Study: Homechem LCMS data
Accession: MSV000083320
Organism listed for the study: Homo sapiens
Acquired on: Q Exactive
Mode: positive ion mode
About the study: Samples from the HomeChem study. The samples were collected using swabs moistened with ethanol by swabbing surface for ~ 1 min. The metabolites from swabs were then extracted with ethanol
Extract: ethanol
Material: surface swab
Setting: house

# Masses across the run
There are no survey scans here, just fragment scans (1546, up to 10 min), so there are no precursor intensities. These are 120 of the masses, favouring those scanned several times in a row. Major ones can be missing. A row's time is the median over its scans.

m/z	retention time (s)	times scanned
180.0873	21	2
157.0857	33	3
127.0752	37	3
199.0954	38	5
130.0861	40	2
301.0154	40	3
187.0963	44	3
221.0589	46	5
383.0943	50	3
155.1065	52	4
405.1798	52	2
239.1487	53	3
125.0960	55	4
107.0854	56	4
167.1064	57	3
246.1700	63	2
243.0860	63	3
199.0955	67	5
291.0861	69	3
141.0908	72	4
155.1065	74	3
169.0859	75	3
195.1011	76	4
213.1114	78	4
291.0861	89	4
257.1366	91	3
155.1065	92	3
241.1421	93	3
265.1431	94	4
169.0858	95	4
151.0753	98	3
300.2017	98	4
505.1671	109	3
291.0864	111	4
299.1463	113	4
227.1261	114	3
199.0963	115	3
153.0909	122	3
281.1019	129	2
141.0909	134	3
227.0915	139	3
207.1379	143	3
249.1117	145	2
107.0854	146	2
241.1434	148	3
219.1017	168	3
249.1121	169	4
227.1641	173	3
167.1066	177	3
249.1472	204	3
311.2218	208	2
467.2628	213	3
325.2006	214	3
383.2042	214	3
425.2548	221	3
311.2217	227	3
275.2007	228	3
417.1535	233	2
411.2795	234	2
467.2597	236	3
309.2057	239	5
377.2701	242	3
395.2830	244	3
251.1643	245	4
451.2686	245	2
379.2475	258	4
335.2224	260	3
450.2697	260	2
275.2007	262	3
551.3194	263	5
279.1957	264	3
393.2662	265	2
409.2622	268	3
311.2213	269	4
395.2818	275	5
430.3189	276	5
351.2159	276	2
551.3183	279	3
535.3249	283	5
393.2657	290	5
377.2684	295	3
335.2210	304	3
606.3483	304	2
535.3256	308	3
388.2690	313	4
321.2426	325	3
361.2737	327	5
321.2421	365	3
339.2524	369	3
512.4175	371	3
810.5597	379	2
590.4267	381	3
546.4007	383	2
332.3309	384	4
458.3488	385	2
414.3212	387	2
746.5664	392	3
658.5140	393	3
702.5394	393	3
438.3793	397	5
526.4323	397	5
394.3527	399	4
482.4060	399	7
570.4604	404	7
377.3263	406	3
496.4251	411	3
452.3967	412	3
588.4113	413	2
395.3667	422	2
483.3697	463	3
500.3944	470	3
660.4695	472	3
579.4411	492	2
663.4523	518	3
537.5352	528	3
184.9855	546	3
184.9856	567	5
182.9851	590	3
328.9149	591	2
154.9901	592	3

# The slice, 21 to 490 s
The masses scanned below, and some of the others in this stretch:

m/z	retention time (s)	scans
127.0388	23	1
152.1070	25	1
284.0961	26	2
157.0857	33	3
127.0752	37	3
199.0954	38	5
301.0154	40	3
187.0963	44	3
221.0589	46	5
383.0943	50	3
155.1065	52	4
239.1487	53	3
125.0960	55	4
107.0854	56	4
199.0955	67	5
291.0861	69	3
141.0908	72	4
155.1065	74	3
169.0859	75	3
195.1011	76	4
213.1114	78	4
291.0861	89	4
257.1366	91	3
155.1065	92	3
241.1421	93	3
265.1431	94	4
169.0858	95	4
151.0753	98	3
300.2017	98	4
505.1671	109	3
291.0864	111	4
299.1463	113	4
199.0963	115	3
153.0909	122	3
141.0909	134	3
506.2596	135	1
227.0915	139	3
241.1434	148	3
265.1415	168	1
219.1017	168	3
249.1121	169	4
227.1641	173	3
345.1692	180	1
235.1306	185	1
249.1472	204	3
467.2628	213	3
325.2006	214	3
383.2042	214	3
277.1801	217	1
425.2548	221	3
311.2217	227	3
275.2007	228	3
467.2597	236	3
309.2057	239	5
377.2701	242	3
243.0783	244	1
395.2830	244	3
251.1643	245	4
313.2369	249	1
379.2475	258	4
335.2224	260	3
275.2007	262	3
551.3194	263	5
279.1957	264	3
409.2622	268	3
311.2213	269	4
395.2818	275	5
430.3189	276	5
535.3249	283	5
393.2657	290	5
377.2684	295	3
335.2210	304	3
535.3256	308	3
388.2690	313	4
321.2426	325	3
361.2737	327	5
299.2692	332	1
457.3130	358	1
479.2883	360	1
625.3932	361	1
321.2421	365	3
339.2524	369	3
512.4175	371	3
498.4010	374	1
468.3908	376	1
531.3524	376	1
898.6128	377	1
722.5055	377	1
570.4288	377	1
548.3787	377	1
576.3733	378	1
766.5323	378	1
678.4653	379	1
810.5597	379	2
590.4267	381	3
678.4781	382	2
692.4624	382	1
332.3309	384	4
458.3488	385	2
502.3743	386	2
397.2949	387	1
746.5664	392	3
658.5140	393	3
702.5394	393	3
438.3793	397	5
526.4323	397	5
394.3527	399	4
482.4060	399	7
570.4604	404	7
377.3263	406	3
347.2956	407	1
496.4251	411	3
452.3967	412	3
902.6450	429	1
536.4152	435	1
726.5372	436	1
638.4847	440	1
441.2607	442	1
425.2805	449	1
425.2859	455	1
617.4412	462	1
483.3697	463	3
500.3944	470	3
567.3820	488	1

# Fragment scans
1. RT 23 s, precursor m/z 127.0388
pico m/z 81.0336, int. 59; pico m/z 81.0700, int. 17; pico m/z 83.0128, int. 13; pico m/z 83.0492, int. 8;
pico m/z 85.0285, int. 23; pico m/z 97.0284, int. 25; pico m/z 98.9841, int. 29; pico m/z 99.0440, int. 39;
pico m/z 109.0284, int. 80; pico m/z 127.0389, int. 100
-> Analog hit: 3,4-dihydroxyphenylglycol | OCC(O)c1ccc(O)c(O)c1 | [M+H-H2O]+ | delta -26.0157 | -C2H2. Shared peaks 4, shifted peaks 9. Ion formula C6H7O3+. Treat the relationship as a lead only.
Peaks: 127.0389: C6H7O3+ precursor | 109.0284: C6H5O2+ (H2O lost) | 99.0440: C5H7O2+ (CO lost) | 97.0284: C5H5O2+ (CH2O lost) | 85.0285: C4H5O2+ (C2H2O lost) | 83.0492: C5H7O+ (CO2 lost) | 83.0128: C4H3O2+ (C2H4O lost) | 81.0336: C5H5O+ (CH2O2 lost)

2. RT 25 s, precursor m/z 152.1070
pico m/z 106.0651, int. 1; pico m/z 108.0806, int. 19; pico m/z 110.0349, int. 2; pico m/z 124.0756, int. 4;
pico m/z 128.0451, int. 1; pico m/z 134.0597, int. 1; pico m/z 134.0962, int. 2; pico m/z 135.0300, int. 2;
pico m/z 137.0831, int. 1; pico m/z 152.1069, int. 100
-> C9H14NO+; most likely C9H13NO as [M+H]+. No structure assigned.
Peaks: 152.1069: C9H14NO+ precursor | 134.0962: C9H12N+ (H2O lost) | 124.0756: C7H10NO+ (C2H4 lost) | 108.0806: C7H10N+ (C2H4O lost) | 106.0651: C7H8N+ (C2H6O lost)

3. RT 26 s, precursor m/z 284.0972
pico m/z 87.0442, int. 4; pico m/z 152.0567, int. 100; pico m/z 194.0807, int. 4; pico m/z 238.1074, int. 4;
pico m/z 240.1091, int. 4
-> C10H14N5O5+; most likely C10H13N5O5 as [M+H]+. No structure assigned.
Peaks: 240.1091: C9H14N5O3+ (CO2 lost) | 152.0567: C5H6N5O+ | 87.0442: C4H7O2+
Ranked candidates for C10H13N5O5 [M+H]+: Crotonoside, Nc1nc(O)nc2c1ncn2C1OC(CO)C(O)C1O (0.10) | Guanosine, Nc1nc2c(ncn2C2OC(CO)C(O)C2O)c(=O)[nH]1 (0.05) | not listed (0.85)

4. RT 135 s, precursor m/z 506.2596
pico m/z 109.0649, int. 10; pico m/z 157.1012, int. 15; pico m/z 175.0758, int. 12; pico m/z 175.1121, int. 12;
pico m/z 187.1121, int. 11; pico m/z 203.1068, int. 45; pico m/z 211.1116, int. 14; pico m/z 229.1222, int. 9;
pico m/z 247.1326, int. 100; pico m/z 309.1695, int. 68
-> C23H40NO11+; most likely C23H36O11 as [M+NH4]+. No structure assigned.
Peaks: 309.1695: C17H25O5+ | 247.1326: C15H19O3+ | 229.1222: C15H17O2+ | 211.1116: C15H15O+ | 203.1068: C13H15O2+ | 187.1121: C13H15O+ | 175.1121: C12H15O+ | 175.0758: C11H11O2+ | 157.1012: C12H13+ | 109.0649: C7H9O+

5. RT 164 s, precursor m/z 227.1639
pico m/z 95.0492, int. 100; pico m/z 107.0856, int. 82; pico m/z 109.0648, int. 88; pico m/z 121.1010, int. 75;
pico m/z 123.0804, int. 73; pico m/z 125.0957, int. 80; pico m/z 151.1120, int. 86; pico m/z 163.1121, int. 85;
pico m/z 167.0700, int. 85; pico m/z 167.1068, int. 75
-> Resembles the [M+H]+ spectrum of 5-Dodecanolide (CCCCCCCC1CCCC(=O)O1, m/z 199.1693); the precursor differs by +CO. (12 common, 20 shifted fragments) That gives C13H22O3 ([M+H]+). The scaffold is a hypothesis.
Peaks: 167.1068: C10H15O2+ (C3H8O lost) | 163.1121: C11H15O+ | 151.1120: C10H15O+ (C3H8O2 lost) | 123.0804: C8H11O+ | 109.0648: C7H9O+ | 107.0856: C8H11+ | 95.0492: C6H7O+

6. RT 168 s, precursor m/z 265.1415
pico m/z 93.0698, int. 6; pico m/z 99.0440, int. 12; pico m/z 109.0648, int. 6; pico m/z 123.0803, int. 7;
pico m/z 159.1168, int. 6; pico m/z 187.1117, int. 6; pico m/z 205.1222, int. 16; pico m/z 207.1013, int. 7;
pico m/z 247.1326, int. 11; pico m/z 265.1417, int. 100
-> The ion is C13H22NaO4+. This ion alone may not settle the call.
Peaks: 265.1417: C13H22NaO4+ precursor | 205.1222: C13H17O2+ | 187.1117: C13H15O+ | 159.1168: C12H15+ | 123.0803: C8H11O+ | 109.0648: C7H9O+ | 99.0440: C5H7O2+ | 93.0698: C7H9+

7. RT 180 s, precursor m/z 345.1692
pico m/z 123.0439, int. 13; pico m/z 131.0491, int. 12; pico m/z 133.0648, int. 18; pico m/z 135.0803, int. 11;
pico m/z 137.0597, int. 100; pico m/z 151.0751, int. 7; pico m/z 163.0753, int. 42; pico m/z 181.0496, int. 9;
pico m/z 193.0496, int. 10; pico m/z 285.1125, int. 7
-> The ion is C20H25O5+.
Peaks: 285.1125: C17H17O4+ (C3H8O lost) | 193.0496: C10H9O4+ | 181.0496: C9H9O4+ | 163.0753: C10H11O2+ | 151.0751: C9H11O2+ | 137.0597: C8H9O2+ | 133.0648: C9H9O+ | 131.0491: C9H7O+ | 123.0439: C7H7O2+

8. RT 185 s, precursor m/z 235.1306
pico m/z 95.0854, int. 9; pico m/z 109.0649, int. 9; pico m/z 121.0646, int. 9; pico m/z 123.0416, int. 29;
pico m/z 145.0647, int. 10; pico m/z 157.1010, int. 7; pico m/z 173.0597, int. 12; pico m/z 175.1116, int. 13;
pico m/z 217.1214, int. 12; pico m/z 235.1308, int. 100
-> The ion is C12H20NaO3+. This ion alone may not settle the call.
Peaks: 235.1308: C12H20NaO3+ precursor | 175.1116: C12H15O+ | 157.1010: C12H13+ | 123.0416: C5H8NaO2+ | 121.0646: C8H9O+ | 109.0649: C7H9O+ | 95.0854: C7H11+

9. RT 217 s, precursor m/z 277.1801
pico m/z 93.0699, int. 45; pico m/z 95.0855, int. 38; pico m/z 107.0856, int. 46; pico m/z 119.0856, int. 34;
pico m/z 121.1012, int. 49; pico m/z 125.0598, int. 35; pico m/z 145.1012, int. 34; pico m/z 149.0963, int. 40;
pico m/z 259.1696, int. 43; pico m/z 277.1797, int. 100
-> Level 3: related to the [M+H]+ ion of Nootkatone, C=C(C)C1CCC2=CC(=O)CC(C)C2(C)C1, with +C2H2O2 (+58.0055 Da). (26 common, 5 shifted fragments) Likely C17H24O3, observed as [M+H]+. Treat the relationship as a lead only.
Peaks: 277.1797: C17H25O3+ precursor | 259.1696: C17H23O2+ (H2O lost) | 149.0963: C10H13O+ | 145.1012: C11H13+ | 125.0598: C7H9O2+ | 119.0856: C9H11+ | 107.0856: C8H11+ | 95.0855: C7H11+ | 93.0699: C7H9+

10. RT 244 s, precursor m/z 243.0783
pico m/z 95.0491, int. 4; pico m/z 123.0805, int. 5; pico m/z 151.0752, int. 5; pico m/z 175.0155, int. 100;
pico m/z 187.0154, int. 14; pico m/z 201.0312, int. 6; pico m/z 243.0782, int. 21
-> Tentatively CC1(C)COP(=O)(Oc2ccccc2)OC1 (C11H15O4P, [M+H]+). Class: Organic phosphoric acids and derivatives.
Peaks: 243.0782: C11H16O4P+ precursor | 201.0312: C8H10O4P+ (C3H6 lost) | 187.0154: C7H8O4P+ (C4H8 lost) | 175.0155: C6H8O4P+ (C5H8 lost) | 123.0805: C8H11O+
Ranked candidates for C11H15O4P [M+H]+: CC1(C)COP(=O)(Oc2ccccc2)OC1 (0.52) | not listed (0.48)

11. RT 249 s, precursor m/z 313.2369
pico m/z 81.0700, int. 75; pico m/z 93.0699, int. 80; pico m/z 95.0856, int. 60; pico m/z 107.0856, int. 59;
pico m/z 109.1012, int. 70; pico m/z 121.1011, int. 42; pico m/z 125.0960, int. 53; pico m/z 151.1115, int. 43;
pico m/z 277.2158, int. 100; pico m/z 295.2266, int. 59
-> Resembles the [M+H]+ spectrum of FA 18:2;O (m/z 297.2424); the precursor differs by +O. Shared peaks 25, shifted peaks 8. So [M+H]+ of C18H32O4. The formula is firmer than the structure.
Peaks: 295.2266: C18H31O3+ (H2O lost) | 277.2158: C18H29O2+ (2 H2O lost) | 151.1115: C10H15O+ | 109.1012: C8H13+ | 107.0856: C8H11+ | 95.0856: C7H11+ | 93.0699: C7H9+ | 81.0700: C6H9+

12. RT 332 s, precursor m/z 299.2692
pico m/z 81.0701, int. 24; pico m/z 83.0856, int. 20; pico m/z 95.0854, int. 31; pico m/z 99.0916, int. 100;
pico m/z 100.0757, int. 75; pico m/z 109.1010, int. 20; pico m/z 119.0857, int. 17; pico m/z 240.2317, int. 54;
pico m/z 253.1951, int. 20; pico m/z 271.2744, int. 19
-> C17H35N2O2+; most likely C17H34N2O2 as [M+H]+. No structure assigned.
Peaks: 271.2744: C16H35N2O+ (CO lost) | 240.2317: C15H30NO+ (C2H5NO lost) | 119.0857: C9H11+ | 109.1010: C8H13+ | 100.0757: C5H10NO+ | 99.0916: C5H11N2+ | 95.0854: C7H11+ | 83.0856: C6H11+ | 81.0701: C6H9+

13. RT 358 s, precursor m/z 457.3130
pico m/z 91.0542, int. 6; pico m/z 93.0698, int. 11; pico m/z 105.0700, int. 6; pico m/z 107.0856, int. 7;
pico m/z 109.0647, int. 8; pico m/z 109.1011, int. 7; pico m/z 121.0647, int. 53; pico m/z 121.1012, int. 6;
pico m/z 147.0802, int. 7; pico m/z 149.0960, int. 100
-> By mass alone: 149.0960 C10H13O+, 121.0647 C8H9O+, 109.1011 C8H13+, 109.0647 C7H9O+, 107.0856 C8H11+, 105.0700 C8H9+, 93.0698 C7H9+, 91.0542 C7H7+. Formula: undetermined. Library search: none.

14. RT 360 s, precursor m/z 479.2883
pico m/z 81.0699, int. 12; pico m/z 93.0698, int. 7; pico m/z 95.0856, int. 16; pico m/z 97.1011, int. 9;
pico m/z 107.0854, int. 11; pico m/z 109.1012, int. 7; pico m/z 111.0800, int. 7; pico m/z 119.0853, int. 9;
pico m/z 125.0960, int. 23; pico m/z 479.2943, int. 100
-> By mass alone: 119.0853 C9H11+, 109.1012 C8H13+, 107.0854 C8H11+, 97.1011 C7H13+, 95.0856 C7H11+, 93.0698 C7H9+, 81.0699 C6H9+. Formula: undetermined. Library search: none.

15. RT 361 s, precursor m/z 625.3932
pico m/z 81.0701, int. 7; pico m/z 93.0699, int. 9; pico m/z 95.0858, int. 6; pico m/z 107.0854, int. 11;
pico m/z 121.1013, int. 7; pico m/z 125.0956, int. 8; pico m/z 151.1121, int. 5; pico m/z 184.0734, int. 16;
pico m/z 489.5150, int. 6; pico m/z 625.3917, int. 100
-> Candidate ion formulas, none certain: C34H57O10+ 0.51; C32H58NaO10+ 0.09. Top candidate: [M+H]+ of C34H56O10. Assuming C34H57O10+: assigned ions: 151.1121 C10H15O+, 107.0854 C8H11+, 95.0858 C7H11+, 93.0699 C7H9+, 81.0701 C6H9+. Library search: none.

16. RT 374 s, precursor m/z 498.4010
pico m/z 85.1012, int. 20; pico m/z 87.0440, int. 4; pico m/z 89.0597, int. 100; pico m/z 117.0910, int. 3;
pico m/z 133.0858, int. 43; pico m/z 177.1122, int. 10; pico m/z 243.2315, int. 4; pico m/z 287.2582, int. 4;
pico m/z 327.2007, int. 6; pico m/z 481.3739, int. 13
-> Tentatively CCCCCCCCCCCOCCOCCOCCOCCOCCOCCOCCO or a related isomer (C25H52O8, [M+NH4]+). Class: Organooxygen compounds.
Peaks: 481.3739: C25H53O8+ (NH3 lost) | 327.2007: C14H31O8+ | 177.1122: C8H17O4+ | 133.0858: C6H13O3+ | 89.0597: C4H9O2+ | 87.0440: C4H7O2+ | 85.1012: C6H13+

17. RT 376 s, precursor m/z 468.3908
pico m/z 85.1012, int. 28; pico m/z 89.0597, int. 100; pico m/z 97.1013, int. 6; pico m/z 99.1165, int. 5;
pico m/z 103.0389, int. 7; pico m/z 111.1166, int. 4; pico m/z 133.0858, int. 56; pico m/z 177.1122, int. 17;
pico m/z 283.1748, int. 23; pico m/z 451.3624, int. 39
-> C24H54NO7+; most likely C24H50O7 as [M+NH4]+. No structure assigned. Class: Organooxygen compounds.
Peaks: 451.3624: C24H51O7+ (NH3 lost) | 283.1748: C12H27O7+ | 111.1166: C8H15+ | 103.0389: C4H7O3+ | 99.1165: C7H15+ | 97.1013: C7H13+ | 85.1012: C6H13+
Ranked candidates for C24H50O7 [M+NH4]+: Hexaethylene glycol monododecyl ether, CCCCCCCCCCCCOCCOCCOCCOCCOCCOCCO (0.38) | CCCCCCCCCCC(C)OCCOCCOCCOCCOCCOCCO (in silico) (0.05) | not listed (0.57)

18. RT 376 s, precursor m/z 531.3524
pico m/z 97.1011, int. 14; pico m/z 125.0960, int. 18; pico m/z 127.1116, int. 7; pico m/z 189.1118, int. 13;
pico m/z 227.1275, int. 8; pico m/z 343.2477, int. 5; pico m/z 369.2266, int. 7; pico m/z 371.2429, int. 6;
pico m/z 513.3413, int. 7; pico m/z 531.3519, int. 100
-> Ion formula probably C28H51O9+.
Peaks: 531.3519: C28H51O9+ precursor | 513.3413: C28H49O8+ (H2O lost) | 371.2429: C20H35O6+ | 369.2266: C20H33O6+ | 343.2477: C19H35O5+ | 227.1275: C12H19O4+ | 189.1118: C9H17O4+ | 127.1116: C8H15O+ | 97.1011: C7H13+

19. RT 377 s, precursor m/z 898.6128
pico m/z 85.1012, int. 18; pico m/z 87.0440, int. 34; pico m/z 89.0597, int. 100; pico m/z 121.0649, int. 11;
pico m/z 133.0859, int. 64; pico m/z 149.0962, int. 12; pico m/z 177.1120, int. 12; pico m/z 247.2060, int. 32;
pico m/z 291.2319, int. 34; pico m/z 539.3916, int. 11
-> Tentatively CCCCCCCCCc1ccc(OCCOCCOCCOCCOCCOCCOCCOCCOCCOCCOCCOCCOCCOCCOCCO)cc1 or a related isomer (C45H84O16, [M+NH4]+).
Peaks: 291.2319: C19H31O2+ | 247.2060: C17H27O+ | 177.1120: C8H17O4+ | 149.0962: C10H13O+ | 133.0859: C6H13O3+ | 121.0649: C8H9O+ | 89.0597: C4H9O2+ | 87.0440: C4H7O2+ | 85.1012: C6H13+
Ranked candidates for C45H84O16 [M+NH4]+: CCCCCCCCCc1ccc(OCCOCCOCCOCCOCCOCCOCCOCCOCCOCCOCCOCCOCCOCCOCCO)cc1 (0.39) | CCC(C)CCC(CC)c1ccc(OCCOCCOCCOCCOCCOCCOCCOCCOCCOCCOCCOCCOCCOCCOCCO)cc1 (0.04) | not listed (0.57)

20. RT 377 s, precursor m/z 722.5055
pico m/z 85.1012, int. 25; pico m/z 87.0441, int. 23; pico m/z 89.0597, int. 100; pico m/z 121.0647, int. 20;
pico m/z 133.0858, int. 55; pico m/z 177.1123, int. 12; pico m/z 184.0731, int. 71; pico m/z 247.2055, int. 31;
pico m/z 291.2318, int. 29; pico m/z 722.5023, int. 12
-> By mass alone: 133.0858 C6H13O3+, 121.0647 C8H9O+, 89.0597 C4H9O2+, 87.0441 C4H7O2+, 85.1012 C6H13+. Formula: undetermined. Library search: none.

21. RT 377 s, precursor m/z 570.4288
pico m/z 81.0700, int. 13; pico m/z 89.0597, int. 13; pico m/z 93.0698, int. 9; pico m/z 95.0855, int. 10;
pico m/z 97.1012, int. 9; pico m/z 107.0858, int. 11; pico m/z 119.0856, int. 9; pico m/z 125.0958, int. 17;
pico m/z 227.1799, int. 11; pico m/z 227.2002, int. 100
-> Ion formula probably C29H61O10+. The selected precursor is its M+1 isotope peak.

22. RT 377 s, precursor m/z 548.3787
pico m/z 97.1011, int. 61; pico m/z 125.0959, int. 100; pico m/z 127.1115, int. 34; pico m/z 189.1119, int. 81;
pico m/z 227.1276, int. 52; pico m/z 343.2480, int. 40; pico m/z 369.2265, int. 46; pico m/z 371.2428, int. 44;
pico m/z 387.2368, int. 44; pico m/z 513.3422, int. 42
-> Ion formula probably C28H54NO9+.
Peaks: 513.3422: C28H49O8+ (H2O + NH3 lost) | 387.2368: C20H35O7+ | 371.2428: C20H35O6+ | 343.2480: C19H35O5+ | 227.1276: C12H19O4+ | 189.1119: C9H17O4+ | 127.1115: C8H15O+ | 97.1011: C7H13+

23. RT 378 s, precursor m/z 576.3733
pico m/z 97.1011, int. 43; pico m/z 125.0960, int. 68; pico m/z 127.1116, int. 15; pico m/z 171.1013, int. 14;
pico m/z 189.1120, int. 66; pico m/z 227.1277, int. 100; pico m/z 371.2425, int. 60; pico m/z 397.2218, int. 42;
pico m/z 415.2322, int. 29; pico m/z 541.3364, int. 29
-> Ion formula probably C29H54NO10+.
Peaks: 541.3364: C29H49O9+ (H2O + NH3 lost) | 415.2322: C21H35O8+ | 371.2425: C20H35O6+ | 227.1277: C12H19O4+ | 189.1120: C9H17O4+ | 171.1013: C9H15O3+ | 127.1116: C8H15O+ | 97.1011: C7H13+

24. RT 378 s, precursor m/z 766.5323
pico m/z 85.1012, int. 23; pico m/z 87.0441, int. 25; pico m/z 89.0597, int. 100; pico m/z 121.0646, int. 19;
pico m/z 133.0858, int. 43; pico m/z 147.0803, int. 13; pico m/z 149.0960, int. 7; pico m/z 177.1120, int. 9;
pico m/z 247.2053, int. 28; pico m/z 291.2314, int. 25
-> Tentatively CCCCCCCCCc1ccc(OCCOCCOCCOCCOCCOCCOCCOCCOCCOCCOCCOCCO)cc1 or a related isomer (C39H72O13, [M+NH4]+).
Peaks: 291.2314: C19H31O2+ | 247.2053: C17H27O+ | 177.1120: C8H17O4+ | 149.0960: C10H13O+ | 147.0803: C10H11O+ | 133.0858: C6H13O3+ | 121.0646: C8H9O+ | 89.0597: C4H9O2+ | 87.0441: C4H7O2+ | 85.1012: C6H13+
Ranked candidates for C39H72O13 [M+NH4]+: CCCCCCCCCc1ccc(OCCOCCOCCOCCOCCOCCOCCOCCOCCOCCOCCOCCO)cc1 (0.33) | CCCCCCC(C)(C)c1ccc(OCCOCCOCCOCCOCCOCCOCCOCCOCCOCCOCCOCCO)cc1 (0.04) | not listed (0.63)

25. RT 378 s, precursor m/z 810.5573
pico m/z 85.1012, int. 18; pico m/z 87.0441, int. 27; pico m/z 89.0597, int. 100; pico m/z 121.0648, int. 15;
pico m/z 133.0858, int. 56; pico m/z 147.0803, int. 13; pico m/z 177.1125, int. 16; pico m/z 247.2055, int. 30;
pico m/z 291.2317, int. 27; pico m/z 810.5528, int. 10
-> Tentatively CCCCCCCCCc1ccc(OCCOCCOCCOCCOCCOCCOCCOCCOCCOCCOCCOCCOCCO)cc1 or a related isomer (C41H76O14, [M+NH4]+). Class: Phenol ethers.
Peaks: 810.5528: C41H80NO14+ precursor | 291.2317: C19H31O2+ | 247.2055: C17H27O+ | 177.1125: C8H17O4+ | 147.0803: C10H11O+ | 133.0858: C6H13O3+ | 121.0648: C8H9O+ | 89.0597: C4H9O2+ | 87.0441: C4H7O2+ | 85.1012: C6H13+
Ranked candidates for C41H76O14 [M+NH4]+: CCCCCCCCCc1ccc(OCCOCCOCCOCCOCCOCCOCCOCCOCCOCCOCCOCCOCCO)cc1 (0.23) | CCCCCCC(C)(C)c1ccc(OCCOCCOCCOCCOCCOCCOCCOCCOCCOCCOCCOCCOCCO)cc1 (0.05) | CCC(C)CCC(CC)c1ccc(OCCOCCOCCOCCOCCOCCOCCOCCOCCOCCOCCOCCOCCO)cc1 (0.05) | CCCCCC(C)(CC)c1ccc(OCCOCCOCCOCCOCCOCCOCCOCCOCCOCCOCCOCCOCCO)cc1 (0.03) | not listed (0.64)

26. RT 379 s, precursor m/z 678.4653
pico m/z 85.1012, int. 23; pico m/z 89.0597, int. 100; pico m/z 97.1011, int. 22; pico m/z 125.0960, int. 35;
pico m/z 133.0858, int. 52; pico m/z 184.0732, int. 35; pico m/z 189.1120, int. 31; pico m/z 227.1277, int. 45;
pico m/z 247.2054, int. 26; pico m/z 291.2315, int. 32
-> By mass alone: 133.0858 C6H13O3+, 97.1011 C7H13+, 89.0597 C4H9O2+, 85.1012 C6H13+. Formula: undetermined. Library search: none.

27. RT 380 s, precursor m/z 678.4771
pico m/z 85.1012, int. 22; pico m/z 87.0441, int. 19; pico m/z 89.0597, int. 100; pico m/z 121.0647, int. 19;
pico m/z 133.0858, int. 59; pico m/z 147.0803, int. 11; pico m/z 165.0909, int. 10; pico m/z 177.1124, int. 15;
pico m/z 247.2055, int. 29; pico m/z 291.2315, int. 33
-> Tentatively CCCCCCCCCc1ccc(OCCOCCOCCOCCOCCOCCOCCOCCOCCOCCO)cc1 or a related isomer (C35H64O11, [M+NH4]+). Class: Phenol ethers.
Peaks: 291.2315: C19H31O2+ | 247.2055: C17H27O+ | 177.1124: C8H17O4+ | 165.0909: C10H13O2+ | 147.0803: C10H11O+ | 133.0858: C6H13O3+ | 121.0647: C8H9O+ | 89.0597: C4H9O2+ | 87.0441: C4H7O2+ | 85.1012: C6H13+
Ranked candidates for C35H64O11 [M+NH4]+: CCCCCCCCCc1ccc(OCCOCCOCCOCCOCCOCCOCCOCCOCCOCCO)cc1 (0.18) | CCCCCCC(C)(C)c1ccc(OCCOCCOCCOCCOCCOCCOCCOCCOCCOCCO)cc1 (0.14) | CC(C)CC(C)CC(C)c1ccc(OCCOCCOCCOCCOCCOCCOCCOCCOCCOCCO)cc1 (0.06) | not listed (0.62)

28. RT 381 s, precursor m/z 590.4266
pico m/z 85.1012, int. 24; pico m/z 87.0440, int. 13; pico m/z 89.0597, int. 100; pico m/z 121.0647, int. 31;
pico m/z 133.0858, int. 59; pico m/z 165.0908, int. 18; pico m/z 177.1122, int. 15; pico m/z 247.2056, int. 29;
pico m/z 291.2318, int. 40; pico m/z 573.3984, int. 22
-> Tentatively CCCCCCCCCc1ccc(OCCOCCOCCOCCOCCOCCOCCOCCO)cc1 or a related isomer (C31H56O9, [M+NH4]+). Class: Phenol ethers.
Peaks: 573.3984: C31H57O9+ (NH3 lost) | 291.2318: C19H31O2+ | 247.2056: C17H27O+ | 165.0908: C10H13O2+ | 121.0647: C8H9O+ | 87.0440: C4H7O2+ | 85.1012: C6H13+
Ranked candidates for C31H56O9 [M+NH4]+: CCCCCCCCCc1ccc(OCCOCCOCCOCCOCCOCCOCCOCCO)cc1 (0.30) | CCCCCCC(C)(C)c1ccc(OCCOCCOCCOCCOCCOCCOCCOCCO)cc1 (0.20) | not listed (0.50)

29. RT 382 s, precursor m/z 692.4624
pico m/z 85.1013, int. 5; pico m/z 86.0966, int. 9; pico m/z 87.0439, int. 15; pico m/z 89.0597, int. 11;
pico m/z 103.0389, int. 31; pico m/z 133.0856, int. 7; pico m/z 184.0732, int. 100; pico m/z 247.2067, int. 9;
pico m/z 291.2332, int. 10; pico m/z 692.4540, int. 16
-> Formula only (level 4): ion C39H67NO7P+; adduct uncertain.
Peaks: 184.0732: C5H15NO4P+ | 103.0389: C4H7O3+ | 87.0439: C4H7O2+ | 86.0966: C5H12N+ | 85.1013: C6H13+

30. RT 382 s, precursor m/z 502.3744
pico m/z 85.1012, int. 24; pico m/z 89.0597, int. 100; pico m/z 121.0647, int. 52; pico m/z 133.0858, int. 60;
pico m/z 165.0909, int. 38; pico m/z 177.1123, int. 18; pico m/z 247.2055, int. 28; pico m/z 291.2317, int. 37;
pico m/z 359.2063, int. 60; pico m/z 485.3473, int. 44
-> C27H52NO7+; most likely C27H48O7 as [M+NH4]+. No structure assigned. Class: Benzene and substituted derivatives.
Peaks: 485.3473: C27H49O7+ (NH3 lost) | 359.2063: C18H31O7+ | 247.2055: C17H27O+ | 165.0909: C10H13O2+ | 121.0647: C8H9O+ | 85.1012: C6H13+
Ranked candidates for C27H48O7 [M+NH4]+: CCCCCCC(C)(C)c1ccc(OCCOCCOCCOCCOCCOCCO)cc1 (0.21) | CCCCCCCCCc1ccc(OCCOCCOCCOCCOCCOCCO)cc1 (0.14) | not listed (0.65)

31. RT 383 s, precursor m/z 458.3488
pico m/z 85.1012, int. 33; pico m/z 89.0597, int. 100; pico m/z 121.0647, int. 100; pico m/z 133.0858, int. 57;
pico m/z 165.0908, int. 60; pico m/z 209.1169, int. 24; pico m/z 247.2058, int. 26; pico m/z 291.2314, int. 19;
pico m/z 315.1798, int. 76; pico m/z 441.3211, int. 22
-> C25H48NO6+; most likely C25H44O6 as [M+NH4]+. No structure assigned. Class: Benzene and substituted derivatives.
Peaks: 441.3211: C25H45O6+ (NH3 lost) | 315.1798: C16H27O6+ | 247.2058: C17H27O+ | 209.1169: C12H17O3+ | 165.0908: C10H13O2+ | 121.0647: C8H9O+ | 85.1012: C6H13+
Ranked candidates for C25H44O6 [M+NH4]+: CCCCCCC(C)(C)c1ccc(OCCOCCOCCOCCOCCO)cc1 (0.28) | CCCCCCCCCc1ccc(OCCOCCOCCOCCOCCO)cc1 (0.14) | not listed (0.58)

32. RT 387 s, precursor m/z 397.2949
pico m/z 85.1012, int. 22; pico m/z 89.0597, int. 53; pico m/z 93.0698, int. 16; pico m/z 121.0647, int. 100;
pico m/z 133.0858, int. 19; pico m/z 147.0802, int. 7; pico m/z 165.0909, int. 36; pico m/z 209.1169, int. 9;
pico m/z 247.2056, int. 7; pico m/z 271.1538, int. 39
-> The ion is C23H41O5+.
Peaks: 271.1538: C14H23O5+ | 247.2056: C17H27O+ | 209.1169: C12H17O3+ | 165.0909: C10H13O2+ | 147.0802: C10H11O+ | 121.0647: C8H9O+ | 93.0698: C7H9+ | 85.1012: C6H13+

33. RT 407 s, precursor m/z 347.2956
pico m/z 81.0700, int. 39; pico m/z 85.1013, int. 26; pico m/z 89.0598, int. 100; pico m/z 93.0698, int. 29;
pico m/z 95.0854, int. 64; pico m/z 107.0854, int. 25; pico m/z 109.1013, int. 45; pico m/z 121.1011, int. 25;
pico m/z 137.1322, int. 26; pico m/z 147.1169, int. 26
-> The ion is C23H39O2+.
Peaks: 147.1169: C11H15+ | 137.1322: C10H17+ | 109.1013: C8H13+ | 107.0854: C8H11+ | 95.0854: C7H11+ | 93.0698: C7H9+ | 85.1013: C6H13+ | 81.0700: C6H9+

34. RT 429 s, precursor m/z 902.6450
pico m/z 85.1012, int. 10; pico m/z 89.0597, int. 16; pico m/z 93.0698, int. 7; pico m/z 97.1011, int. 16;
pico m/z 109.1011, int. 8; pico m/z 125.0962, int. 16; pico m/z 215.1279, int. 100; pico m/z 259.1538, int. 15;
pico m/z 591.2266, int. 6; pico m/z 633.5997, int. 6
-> By mass alone: 109.1011 C8H13+, 97.1011 C7H13+, 93.0698 C7H9+, 89.0597 C4H9O2+, 85.1012 C6H13+. Formula: undetermined. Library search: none.

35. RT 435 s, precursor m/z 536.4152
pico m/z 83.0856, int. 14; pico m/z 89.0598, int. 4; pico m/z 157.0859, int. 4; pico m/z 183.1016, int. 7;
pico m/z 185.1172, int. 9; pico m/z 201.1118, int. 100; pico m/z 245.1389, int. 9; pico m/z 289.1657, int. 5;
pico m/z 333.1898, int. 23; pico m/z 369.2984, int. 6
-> Ion formula probably C28H58NO8+. This ion alone may not settle the call.
Peaks: 245.1389: C12H21O5+ | 201.1118: C10H17O4+ | 185.1172: C10H17O3+ | 183.1016: C10H15O3+ | 157.0859: C8H13O3+ | 83.0856: C6H11+

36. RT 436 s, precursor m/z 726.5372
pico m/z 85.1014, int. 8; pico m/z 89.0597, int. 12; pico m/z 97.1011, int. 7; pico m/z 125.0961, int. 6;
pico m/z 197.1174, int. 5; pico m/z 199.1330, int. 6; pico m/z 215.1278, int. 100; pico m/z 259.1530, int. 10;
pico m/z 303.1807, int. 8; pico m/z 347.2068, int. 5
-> By mass alone: 97.1011 C7H13+, 89.0597 C4H9O2+, 85.1014 C6H13+. Formula: undetermined. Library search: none.

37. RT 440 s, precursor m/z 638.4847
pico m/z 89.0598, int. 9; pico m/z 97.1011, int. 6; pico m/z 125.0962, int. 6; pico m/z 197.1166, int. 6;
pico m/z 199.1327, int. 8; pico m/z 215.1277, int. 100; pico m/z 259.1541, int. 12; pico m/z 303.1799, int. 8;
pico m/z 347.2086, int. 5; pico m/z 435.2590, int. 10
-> Ion formula probably C33H68NO10+.
Peaks: 303.1799: C15H27O6+ | 259.1541: C13H23O5+ | 215.1277: C11H19O4+ | 199.1327: C11H19O3+ | 197.1166: C11H17O3+ | 97.1011: C7H13+ | 89.0598: C4H9O2+

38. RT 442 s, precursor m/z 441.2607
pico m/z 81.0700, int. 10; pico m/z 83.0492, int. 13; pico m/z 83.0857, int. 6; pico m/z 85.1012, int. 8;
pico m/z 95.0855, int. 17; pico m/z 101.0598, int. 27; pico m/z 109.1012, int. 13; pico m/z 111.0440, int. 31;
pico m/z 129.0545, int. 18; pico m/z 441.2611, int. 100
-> Ion formula probably C25H38NaO5+. This ion alone may not settle the call.
Peaks: 441.2611: C25H38NaO5+ precursor | 129.0545: C6H9O3+ | 111.0440: C6H7O2+ | 109.1012: C8H13+ | 101.0598: C5H9O2+ | 95.0855: C7H11+ | 85.1012: C6H13+ | 83.0857: C6H11+ | 83.0492: C5H7O+ | 81.0700: C6H9+

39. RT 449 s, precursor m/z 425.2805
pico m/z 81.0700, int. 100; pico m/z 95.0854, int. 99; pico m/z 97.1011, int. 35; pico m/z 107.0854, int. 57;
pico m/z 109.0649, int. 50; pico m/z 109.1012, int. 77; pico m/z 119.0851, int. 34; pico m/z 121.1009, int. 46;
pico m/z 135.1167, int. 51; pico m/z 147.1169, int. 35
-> By mass alone: 147.1169 C11H15+, 135.1167 C10H15+, 119.0851 C9H11+, 109.1012 C8H13+, 109.0649 C7H9O+, 107.0854 C8H11+, 97.1011 C7H13+, 95.0854 C7H11+, 81.0700 C6H9+. Candidate ion formulas, none certain: C26H37N2O3+ 0.50; C24H42O4P+ 0.15. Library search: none.

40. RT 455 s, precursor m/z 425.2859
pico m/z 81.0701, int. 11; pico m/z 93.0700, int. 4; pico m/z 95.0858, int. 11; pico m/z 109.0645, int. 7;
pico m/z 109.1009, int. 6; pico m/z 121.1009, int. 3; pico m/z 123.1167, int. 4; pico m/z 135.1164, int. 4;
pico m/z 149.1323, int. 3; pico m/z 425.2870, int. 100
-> By mass alone: 149.1323 C11H17+, 135.1164 C10H15+, 123.1167 C9H15+, 109.1009 C8H13+, 109.0645 C7H9O+, 95.0858 C7H11+, 93.0700 C7H9+, 81.0701 C6H9+. Candidate ion formulas, none certain: C19H41N2O8+ 0.13. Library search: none.

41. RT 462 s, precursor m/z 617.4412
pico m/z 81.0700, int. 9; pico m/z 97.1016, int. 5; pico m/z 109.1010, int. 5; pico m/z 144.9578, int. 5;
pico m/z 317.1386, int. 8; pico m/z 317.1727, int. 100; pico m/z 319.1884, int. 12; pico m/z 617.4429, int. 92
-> By mass alone: 109.1010 C8H13+, 97.1016 C7H13+, 81.0700 C6H9+. Formula: undetermined. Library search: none.

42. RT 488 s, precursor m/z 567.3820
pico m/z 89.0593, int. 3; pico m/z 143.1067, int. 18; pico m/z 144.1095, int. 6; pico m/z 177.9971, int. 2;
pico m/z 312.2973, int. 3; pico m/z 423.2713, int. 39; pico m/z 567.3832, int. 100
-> By mass alone: 143.1067 C8H15O2+, 89.0593 C4H9O2+. Formula: undetermined. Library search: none.

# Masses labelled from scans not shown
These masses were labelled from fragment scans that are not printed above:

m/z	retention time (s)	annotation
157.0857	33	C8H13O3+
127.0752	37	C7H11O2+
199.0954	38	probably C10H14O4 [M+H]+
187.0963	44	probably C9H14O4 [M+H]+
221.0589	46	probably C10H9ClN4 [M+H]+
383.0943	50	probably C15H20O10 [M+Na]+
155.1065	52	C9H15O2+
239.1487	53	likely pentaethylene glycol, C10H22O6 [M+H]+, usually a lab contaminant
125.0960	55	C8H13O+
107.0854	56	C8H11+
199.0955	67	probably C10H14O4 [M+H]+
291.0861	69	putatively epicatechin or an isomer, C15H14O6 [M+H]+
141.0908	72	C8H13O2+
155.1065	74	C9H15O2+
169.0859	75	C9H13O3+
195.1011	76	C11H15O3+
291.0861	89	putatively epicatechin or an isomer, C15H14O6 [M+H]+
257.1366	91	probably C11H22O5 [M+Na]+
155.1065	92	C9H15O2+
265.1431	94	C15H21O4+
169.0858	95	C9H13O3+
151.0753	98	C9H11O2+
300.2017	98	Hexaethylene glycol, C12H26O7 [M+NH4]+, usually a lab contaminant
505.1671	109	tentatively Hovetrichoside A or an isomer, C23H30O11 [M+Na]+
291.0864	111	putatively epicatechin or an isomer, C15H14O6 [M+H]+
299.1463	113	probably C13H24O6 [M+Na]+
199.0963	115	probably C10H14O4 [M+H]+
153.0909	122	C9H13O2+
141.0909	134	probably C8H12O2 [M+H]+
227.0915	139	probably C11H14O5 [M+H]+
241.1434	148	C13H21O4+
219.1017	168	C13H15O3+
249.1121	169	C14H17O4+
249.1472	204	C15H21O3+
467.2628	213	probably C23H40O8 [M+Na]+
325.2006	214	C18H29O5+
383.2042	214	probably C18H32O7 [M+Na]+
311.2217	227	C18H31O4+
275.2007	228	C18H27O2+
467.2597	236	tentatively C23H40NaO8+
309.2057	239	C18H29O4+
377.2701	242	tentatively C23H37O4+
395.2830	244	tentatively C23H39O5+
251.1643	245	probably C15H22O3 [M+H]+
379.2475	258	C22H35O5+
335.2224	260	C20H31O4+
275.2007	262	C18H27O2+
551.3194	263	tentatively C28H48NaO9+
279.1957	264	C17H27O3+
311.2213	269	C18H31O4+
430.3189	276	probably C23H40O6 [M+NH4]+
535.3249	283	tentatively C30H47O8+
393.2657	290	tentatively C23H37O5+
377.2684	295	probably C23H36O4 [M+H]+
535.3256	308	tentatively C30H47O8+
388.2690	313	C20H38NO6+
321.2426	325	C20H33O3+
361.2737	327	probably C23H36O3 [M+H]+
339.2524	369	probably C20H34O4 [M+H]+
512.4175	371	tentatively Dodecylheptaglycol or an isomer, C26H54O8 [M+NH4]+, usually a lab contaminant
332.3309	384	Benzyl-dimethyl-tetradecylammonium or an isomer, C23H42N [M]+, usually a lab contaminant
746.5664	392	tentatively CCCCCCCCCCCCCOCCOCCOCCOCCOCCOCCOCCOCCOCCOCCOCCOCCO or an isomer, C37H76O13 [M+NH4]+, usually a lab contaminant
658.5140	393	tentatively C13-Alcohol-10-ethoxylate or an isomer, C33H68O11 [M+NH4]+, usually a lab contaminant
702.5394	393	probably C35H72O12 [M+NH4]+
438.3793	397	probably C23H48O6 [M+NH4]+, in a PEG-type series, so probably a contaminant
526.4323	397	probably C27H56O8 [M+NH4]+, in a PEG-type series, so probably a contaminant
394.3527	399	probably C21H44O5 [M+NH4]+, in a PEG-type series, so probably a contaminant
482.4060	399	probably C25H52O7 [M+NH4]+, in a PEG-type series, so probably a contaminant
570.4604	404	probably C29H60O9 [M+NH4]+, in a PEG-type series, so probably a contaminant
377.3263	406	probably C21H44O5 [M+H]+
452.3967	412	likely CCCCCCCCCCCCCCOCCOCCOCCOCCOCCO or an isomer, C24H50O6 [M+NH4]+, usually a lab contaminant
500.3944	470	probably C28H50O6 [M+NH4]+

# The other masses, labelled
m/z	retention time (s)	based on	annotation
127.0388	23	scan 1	C6H7O3+
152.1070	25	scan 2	probably C9H13NO [M+H]+
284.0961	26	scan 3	probably C10H13N5O5 [M+H]+
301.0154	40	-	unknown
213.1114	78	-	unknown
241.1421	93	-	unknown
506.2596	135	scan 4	probably C23H36O11 [M+NH4]+
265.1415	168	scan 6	probably C13H22NaO4+
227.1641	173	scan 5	probably C13H22O3 [M+H]+
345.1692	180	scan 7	C20H25O5+
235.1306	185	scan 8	probably C12H20NaO3+
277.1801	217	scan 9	probably C17H24O3 [M+H]+
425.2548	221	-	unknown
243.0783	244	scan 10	tentatively CC1(C)COP(=O)(Oc2ccccc2)OC1, C11H15O4P [M+H]+, usually a lab contaminant
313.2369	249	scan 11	probably C18H32O4 [M+H]+
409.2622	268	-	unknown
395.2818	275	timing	probably [M+H-H2O]+ of the molecule that gives 430.3189 (C23H40O6)
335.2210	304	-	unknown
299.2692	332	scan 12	probably C17H34N2O2 [M+H]+
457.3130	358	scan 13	unknown
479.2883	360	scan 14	unknown
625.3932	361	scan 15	unknown
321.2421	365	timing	probably [M+H-H2O]+ of the molecule that gives 339.2524 (C20H34O4)
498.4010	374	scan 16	tentatively CCCCCCCCCCCOCCOCCOCCOCCOCCOCCOCCO or an isomer, C25H52O8 [M+NH4]+, usually a lab contaminant
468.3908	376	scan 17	probably C24H50O7 [M+NH4]+, in a PEG-type series, so probably a contaminant
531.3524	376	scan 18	tentatively C28H51O9+
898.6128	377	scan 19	tentatively CCCCCCCCCc1ccc(OCCOCCOCCOCCOCCOCCOCCOCCOCCOCCOCCOCCOCCOCCOCCO)cc1 or an isomer, C45H84O16 [M+NH4]+, usually a lab contaminant
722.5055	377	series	probably an ethoxylated polymer, one of a series with steps of C2H4O
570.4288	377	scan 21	perhaps an isotope peak of C29H61O10+
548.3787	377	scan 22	tentatively C28H54NO9+
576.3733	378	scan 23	tentatively C29H54NO10+
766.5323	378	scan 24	tentatively CCCCCCCCCc1ccc(OCCOCCOCCOCCOCCOCCOCCOCCOCCOCCOCCOCCO)cc1 or an isomer, C39H72O13 [M+NH4]+, usually a lab contaminant
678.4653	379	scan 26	unknown
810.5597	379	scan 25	tentatively CCCCCCCCCc1ccc(OCCOCCOCCOCCOCCOCCOCCOCCOCCOCCOCCOCCOCCO)cc1 or an isomer, C41H76O14 [M+NH4]+, usually a lab contaminant
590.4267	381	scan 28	tentatively CCCCCCCCCc1ccc(OCCOCCOCCOCCOCCOCCOCCOCCO)cc1 or an isomer, C31H56O9 [M+NH4]+, usually a lab contaminant
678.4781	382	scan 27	tentatively CCCCCCCCCc1ccc(OCCOCCOCCOCCOCCOCCOCCOCCOCCOCCO)cc1 or an isomer, C35H64O11 [M+NH4]+, usually a lab contaminant
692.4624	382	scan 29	C39H67NO7P+
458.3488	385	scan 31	probably C25H44O6 [M+NH4]+, in a PEG-type series, so probably a contaminant
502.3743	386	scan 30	probably C27H48O7 [M+NH4]+, in a PEG-type series, so probably a contaminant
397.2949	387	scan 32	C23H41O5+
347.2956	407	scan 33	C23H39O2+
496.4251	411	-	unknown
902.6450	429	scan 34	unknown
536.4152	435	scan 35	tentatively C28H58NO8+
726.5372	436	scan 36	unknown
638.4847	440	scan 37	tentatively C33H68NO10+
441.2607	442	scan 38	tentatively C25H38NaO5+
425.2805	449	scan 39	unknown
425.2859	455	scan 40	unknown
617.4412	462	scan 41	unknown
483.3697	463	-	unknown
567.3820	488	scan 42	unknown

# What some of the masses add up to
- At 276 s, 2 masses probably come from one molecule, C23H40O6: 430.3189 [M+NH4]+ and 395.2818 [M+H-H2O]+.
- At 369 s, 2 masses probably come from one molecule, C20H34O4: 339.2524 [M+H]+ and 321.2421 [M+H-H2O]+.